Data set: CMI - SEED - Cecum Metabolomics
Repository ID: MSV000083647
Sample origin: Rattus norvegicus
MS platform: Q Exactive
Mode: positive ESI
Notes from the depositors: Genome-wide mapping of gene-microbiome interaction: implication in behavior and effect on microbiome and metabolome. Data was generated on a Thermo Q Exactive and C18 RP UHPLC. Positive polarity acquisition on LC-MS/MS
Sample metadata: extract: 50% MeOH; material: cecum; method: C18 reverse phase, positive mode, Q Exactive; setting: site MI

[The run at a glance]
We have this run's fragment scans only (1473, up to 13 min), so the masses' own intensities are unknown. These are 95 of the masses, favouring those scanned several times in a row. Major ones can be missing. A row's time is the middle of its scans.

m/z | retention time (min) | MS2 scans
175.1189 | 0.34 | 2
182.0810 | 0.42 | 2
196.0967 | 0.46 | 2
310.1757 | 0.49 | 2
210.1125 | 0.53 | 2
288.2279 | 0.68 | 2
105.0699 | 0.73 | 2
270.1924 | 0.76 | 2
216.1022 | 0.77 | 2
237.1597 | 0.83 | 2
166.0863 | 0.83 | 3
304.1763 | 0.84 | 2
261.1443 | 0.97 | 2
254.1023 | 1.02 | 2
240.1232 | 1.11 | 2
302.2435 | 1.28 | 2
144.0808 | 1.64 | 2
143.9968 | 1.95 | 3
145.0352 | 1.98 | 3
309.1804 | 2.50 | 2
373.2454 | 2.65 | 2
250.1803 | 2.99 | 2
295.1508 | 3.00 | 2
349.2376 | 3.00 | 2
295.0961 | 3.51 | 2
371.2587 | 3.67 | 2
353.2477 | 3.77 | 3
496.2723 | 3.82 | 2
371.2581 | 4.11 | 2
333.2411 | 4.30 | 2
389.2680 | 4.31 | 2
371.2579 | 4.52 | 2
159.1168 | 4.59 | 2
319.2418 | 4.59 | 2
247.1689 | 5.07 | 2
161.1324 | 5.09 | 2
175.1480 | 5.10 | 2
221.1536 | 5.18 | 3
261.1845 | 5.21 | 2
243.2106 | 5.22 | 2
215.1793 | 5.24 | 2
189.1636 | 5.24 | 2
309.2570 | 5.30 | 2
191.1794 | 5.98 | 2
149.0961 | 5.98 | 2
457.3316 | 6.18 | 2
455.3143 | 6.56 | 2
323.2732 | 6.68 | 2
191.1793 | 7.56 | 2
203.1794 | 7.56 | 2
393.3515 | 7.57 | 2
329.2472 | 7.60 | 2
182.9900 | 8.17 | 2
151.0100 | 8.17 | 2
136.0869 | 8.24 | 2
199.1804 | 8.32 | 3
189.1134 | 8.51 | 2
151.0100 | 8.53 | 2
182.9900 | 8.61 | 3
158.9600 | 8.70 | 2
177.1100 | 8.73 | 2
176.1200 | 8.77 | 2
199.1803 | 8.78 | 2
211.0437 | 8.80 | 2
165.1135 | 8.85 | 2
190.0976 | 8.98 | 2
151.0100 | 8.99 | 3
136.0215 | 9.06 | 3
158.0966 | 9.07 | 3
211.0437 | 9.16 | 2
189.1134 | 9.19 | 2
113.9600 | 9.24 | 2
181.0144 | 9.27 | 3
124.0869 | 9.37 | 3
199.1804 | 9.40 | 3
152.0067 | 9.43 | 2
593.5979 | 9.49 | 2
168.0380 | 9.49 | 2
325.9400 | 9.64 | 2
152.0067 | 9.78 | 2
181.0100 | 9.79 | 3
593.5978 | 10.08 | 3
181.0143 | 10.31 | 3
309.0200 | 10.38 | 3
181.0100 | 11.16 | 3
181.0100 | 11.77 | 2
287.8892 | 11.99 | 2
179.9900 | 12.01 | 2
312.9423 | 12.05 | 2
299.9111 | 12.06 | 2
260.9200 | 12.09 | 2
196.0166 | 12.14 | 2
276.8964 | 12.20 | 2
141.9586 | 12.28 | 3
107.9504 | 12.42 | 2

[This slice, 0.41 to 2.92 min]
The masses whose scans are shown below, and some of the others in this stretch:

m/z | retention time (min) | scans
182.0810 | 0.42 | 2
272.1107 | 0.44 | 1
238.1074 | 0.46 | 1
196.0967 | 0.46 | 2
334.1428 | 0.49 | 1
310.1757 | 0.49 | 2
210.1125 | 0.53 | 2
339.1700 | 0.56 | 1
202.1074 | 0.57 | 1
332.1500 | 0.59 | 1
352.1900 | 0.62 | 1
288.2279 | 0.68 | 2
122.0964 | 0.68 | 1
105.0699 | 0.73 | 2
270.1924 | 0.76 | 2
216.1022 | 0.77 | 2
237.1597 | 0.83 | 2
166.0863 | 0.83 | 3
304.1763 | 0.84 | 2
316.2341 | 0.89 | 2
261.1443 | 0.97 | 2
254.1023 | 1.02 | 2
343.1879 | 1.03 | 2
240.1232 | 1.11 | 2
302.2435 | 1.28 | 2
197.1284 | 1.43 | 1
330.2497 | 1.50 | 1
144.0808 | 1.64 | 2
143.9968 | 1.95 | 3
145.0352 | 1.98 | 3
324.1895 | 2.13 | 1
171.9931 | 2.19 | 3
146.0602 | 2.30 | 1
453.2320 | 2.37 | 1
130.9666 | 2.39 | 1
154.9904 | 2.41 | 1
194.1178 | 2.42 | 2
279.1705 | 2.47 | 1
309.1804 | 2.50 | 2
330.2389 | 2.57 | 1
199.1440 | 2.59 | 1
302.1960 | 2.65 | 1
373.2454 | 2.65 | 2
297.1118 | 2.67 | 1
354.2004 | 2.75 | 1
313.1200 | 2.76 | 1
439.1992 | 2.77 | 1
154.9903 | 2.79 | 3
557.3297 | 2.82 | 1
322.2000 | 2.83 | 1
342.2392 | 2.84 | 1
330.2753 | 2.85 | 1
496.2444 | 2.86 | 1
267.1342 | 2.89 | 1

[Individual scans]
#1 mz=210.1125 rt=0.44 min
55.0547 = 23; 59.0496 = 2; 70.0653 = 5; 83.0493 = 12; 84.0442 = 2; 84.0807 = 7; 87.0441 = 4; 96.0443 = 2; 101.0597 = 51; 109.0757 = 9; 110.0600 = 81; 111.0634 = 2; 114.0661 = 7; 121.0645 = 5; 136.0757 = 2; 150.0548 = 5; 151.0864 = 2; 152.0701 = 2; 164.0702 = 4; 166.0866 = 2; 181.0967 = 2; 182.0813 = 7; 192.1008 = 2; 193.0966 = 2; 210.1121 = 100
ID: Ion formula C11H16NO3+; adduct and structure open.
Chance of each structure for C11H15NO3 [M+H]+: 6% 5-(4-methyl-2-oxo-1-pyridinyl)pentanoic acid, Cc1ccn(CCCCC(=O)O)c(=O)c1; 4% 5-(3-methyl-2-oxo-1-pyridinyl)pentanoic acid, Cc1cccn(CCCCC(=O)O)c1=O; 90% not listed

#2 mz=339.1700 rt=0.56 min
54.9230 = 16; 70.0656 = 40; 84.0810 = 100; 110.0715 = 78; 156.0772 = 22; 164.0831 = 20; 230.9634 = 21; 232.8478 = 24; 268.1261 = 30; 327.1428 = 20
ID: Fragments with one fitting formula: 110.0715 C5H8N3+, 84.0810 C5H10N+, 70.0656 C4H8N+.

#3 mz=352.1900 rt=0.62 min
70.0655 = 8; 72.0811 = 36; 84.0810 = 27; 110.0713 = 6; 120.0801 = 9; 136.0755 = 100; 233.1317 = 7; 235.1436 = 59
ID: Fragments with one fitting formula: 136.0755 C8H10NO+, 120.0801 C8H10N+, 84.0810 C5H10N+, 72.0811 C4H10N+, 70.0655 C4H8N+. Ranked ion formulas (unconfirmed): C14H30N3O5S+, score 0.76. If right, neutral C14H29N3O5S, [M+H]+.

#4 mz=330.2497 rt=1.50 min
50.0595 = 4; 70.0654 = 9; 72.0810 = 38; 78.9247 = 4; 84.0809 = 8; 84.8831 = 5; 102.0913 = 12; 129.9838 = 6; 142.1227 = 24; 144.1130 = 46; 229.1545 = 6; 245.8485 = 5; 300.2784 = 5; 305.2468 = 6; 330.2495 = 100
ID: Ion formula probably C15H32N5O3+.

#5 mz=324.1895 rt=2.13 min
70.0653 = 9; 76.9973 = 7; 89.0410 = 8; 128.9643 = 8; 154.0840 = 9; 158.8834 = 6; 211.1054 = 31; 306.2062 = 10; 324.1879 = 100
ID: Ion formula probably C14H27N3NaO4+.
Chance of each structure for C14H27N3O4 [M+Na]+: 15% CC(C)CC(N)C(=O)NCC(=O)NC(CC(C)C)C(=O)O; 85% not listed

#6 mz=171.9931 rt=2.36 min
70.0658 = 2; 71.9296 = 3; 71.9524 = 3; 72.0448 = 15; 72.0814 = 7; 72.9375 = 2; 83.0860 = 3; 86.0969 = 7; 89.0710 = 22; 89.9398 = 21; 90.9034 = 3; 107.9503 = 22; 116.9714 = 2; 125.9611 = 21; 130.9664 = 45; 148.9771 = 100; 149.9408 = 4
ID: Reads as inorganic or metal-containing ion.

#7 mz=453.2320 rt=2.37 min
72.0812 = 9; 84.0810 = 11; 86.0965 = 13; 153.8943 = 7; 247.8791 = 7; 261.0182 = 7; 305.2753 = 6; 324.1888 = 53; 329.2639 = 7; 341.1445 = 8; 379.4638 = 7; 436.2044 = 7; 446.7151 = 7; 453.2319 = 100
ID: Precursor loses NH3 to 436.2044, C5H7NO3 to 324.1888. Ion formula probably C19H34N4NaO7+.
Chance of each structure for C19H34N4O7 [M+Na]+: 10% CC(=O)NC(CC(C)C)C(=O)NC(CCCCNC(=O)CCC(N)C(=O)O)C(=O)O (in silico); 90% not listed

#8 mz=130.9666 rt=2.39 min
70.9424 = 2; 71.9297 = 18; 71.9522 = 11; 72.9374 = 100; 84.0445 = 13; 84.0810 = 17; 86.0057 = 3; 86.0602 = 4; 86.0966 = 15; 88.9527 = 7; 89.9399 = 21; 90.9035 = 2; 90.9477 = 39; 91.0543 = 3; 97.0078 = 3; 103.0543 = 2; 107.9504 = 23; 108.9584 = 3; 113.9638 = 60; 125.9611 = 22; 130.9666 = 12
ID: Reads as inorganic or metal-containing ion.

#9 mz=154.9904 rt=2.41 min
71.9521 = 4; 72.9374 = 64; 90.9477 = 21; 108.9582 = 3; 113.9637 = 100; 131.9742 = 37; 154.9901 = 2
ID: Reads as inorganic or metal-containing ion.

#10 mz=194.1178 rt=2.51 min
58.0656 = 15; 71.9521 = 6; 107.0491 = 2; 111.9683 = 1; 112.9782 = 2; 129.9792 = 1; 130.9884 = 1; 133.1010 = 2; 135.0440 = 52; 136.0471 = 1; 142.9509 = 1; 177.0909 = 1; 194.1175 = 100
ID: Precursor loses C3H9N to 135.0440. Tentatively (4-carboxyphenyl)methyl-trimethylazanium, C[N+](C)(C)Cc1ccc(C(=O)O)cc1 (C11H16NO2, [M]+).
Chance of each structure for C11H16NO2 [M]+: 57% (4-carboxyphenyl)methyl-trimethylazanium, C[N+](C)(C)Cc1ccc(C(=O)O)cc1; 6% (3-carboxyphenyl)methyl-trimethylazanium, C[N+](C)(C)Cc1cccc(C(=O)O)c1; 37% not listed

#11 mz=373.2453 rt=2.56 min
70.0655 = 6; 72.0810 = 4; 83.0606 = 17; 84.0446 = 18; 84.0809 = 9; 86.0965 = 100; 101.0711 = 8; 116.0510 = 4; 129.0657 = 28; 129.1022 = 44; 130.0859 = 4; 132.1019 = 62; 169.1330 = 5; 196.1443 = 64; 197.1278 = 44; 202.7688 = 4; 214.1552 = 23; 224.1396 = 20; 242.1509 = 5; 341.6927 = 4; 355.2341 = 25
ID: Precursor loses H2O to 355.2341. Likely formula C17H32N4O5 ([M+H]+, ion C17H33N4O5+).
Chance of each structure for C17H32N4O5 [M+H]+: 8% Gln-Ile-Leu, CCC(C)C(NC(=O)C(N)CCC(N)=O)C(=O)NC(CC(C)C)C(=O)O; 5% Gln-Leu-Ile, CCC(C)C(NC(=O)C(CC(C)C)NC(=O)C(N)CCC(N)=O)C(=O)O; 5% Gln-Leu-Leu, CC(C)CC(NC(=O)C(CC(C)C)NC(=O)C(N)CCC(N)=O)C(=O)O; 82% not listed

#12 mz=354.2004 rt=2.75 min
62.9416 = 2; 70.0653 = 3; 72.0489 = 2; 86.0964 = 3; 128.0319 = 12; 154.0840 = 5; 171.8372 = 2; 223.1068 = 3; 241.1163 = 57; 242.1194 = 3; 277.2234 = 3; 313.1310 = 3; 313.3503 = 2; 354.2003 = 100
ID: Likely formula C15H29N3O5 ([M+Na]+, ion C15H29N3NaO5+).
Chance of each structure for C15H29N3O5 [M+Na]+: 12% Ile-Ser-Ile, CCC(C)C(N)C(=O)NC(CO)C(=O)NC(C(=O)O)C(C)CC; 88% not listed

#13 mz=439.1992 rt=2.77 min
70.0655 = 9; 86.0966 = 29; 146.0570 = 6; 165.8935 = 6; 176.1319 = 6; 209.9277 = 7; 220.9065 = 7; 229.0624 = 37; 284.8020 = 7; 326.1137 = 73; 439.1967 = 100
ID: Fragments with one fitting formula: 86.0966 C5H12N+, 70.0655 C4H8N+.

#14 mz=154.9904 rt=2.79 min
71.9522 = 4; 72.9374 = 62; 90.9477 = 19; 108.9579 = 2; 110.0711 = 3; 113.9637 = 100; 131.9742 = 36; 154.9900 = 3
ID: Reads as inorganic or metal-containing ion.

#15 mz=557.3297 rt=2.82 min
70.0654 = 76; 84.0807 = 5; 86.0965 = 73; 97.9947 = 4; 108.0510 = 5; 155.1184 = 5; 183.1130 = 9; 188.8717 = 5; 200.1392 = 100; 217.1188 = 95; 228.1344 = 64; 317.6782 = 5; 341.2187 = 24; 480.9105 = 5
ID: Likely formula C25H44N6O8 ([M+H]+, ion C25H45N6O8+). Class: Polypeptides.

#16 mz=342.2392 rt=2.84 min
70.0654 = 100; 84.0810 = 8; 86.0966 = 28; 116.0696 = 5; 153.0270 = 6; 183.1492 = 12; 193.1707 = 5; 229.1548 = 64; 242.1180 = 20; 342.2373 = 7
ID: Likely formula C17H31N3O4 ([M+H]+, ion C17H32N3O4+). Class: Carboxylic acids and derivatives.
Chance of each structure for C17H31N3O4 [M+H]+: 13% diprotin A, CCC(C)C(N)C(=O)N1CCCC1C(=O)NC(C(=O)O)C(C)CC; 5% Ile-Leu-Pro, CCC(C)C(N)C(=O)NC(CC(C)C)C(=O)N1CCCC1C(=O)O; 4% Ile-Ile-Pro, CCC(C)C(N)C(=O)NC(C(=O)N1CCCC1C(=O)O)C(C)CC; 78% not listed

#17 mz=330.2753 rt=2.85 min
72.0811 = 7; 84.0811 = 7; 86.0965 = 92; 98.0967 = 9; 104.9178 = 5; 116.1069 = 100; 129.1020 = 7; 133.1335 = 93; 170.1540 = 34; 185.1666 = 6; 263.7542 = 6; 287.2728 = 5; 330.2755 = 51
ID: Likely formula C17H35N3O3 ([M+H]+, ion C17H36N3O3+). Class: Carboxylic acids and derivatives.

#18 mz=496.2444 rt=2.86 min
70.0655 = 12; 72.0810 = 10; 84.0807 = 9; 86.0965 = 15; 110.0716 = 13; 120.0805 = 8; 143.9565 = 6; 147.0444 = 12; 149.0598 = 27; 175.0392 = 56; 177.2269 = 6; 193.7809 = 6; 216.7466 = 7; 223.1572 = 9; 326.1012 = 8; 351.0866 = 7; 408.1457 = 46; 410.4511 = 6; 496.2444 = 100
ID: Likely formula C27H33N3O6 ([M+H]+, ion C27H34N3O6+).
Chance of each structure for C27H33N3O6 [M+H]+: 9% COc1c2ccc(c1OC)Oc1cc(ccc1O)C=CC(=O)NCCCNCCCCNC(=O)C=C2; 6% COc1ccc2cc1Oc1cc(cc(OC)c1O)C=CC(=O)NCCCCNCCCNC(=O)C=C2; 4% COc1cc2ccc1Oc1cc(cc(OC)c1O)C=CC(=O)NCCCCNCCCNC(=O)C=C2 (in silico); 3% COc1cc2ccc1Oc1cc(cc(OC)c1O)C=CC(=O)NCCCNCCCCNC(=O)C=C2 (in silico); 78% not listed

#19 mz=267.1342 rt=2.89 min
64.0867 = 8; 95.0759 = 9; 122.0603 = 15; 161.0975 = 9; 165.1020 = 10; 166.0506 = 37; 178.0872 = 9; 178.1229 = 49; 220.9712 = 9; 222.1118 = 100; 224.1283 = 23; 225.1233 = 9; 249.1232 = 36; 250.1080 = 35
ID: Precursor loses NH3 to 250.1080, H2O to 249.1232, HNCO to 224.1283, CH3NO to 222.1118. Ion formula probably C13H19N2O4+.

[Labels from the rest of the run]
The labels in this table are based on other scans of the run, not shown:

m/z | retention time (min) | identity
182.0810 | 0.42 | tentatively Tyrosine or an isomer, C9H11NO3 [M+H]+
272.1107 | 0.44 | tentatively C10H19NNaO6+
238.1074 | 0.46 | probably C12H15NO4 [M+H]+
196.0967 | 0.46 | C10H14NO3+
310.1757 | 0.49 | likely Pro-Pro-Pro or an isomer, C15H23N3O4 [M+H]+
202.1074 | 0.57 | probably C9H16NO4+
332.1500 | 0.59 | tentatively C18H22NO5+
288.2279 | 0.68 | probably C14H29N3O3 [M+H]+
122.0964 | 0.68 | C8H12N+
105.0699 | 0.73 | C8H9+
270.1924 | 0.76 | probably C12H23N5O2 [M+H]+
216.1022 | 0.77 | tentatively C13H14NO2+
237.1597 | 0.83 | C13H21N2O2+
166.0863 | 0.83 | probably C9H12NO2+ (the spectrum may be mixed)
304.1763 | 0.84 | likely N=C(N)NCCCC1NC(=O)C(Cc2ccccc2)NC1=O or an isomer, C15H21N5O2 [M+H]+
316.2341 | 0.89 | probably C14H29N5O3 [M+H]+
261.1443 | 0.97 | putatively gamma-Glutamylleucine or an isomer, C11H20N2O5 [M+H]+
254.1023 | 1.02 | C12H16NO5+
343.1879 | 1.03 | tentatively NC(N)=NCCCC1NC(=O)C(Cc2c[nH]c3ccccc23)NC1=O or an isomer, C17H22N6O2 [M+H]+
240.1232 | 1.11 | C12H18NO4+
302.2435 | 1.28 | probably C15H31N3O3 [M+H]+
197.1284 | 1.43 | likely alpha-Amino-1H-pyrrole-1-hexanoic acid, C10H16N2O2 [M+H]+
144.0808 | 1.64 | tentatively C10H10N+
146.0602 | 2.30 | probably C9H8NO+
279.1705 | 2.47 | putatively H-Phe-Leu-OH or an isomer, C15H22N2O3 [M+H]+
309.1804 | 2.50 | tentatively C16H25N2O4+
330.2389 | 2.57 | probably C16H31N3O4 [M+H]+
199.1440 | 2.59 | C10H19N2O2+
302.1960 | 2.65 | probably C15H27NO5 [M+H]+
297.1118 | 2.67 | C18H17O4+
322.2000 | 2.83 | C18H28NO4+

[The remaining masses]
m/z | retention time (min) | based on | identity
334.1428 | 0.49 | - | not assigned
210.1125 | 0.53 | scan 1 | C11H16NO3+
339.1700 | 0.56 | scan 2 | not assigned
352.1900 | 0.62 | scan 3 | not assigned
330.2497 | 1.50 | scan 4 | tentatively C15H32N5O3+
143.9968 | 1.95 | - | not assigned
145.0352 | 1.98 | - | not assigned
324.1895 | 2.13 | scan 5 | tentatively C14H27N3NaO4+
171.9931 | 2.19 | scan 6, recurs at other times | probably an inorganic or metal-containing ion (perhaps background, or a peak's tail)
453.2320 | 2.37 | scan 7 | tentatively C19H34N4NaO7+
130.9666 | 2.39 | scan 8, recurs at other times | probably an inorganic or metal-containing ion (perhaps background, or a peak's tail)
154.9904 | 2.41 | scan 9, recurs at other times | probably an inorganic or metal-containing ion (perhaps background, or a peak's tail)
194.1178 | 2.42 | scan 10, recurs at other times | tentatively (4-carboxyphenyl)methyl-trimethylazanium, C11H16NO2 [M]+, usually a lab contaminant (perhaps background, or a peak's tail)
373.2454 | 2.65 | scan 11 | probably C17H32N4O5 [M+H]+
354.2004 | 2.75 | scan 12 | probably C15H29N3O5 [M+Na]+
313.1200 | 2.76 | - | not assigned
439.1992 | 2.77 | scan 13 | not assigned
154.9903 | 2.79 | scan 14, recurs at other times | probably an inorganic or metal-containing ion (perhaps background, or a peak's tail)
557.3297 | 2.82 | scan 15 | probably C25H44N6O8 [M+H]+
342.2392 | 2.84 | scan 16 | probably C17H31N3O4 [M+H]+
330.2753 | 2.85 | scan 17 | probably C17H35N3O3 [M+H]+
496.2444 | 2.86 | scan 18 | probably C27H33N3O6 [M+H]+
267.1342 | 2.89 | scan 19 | tentatively C13H19N2O4+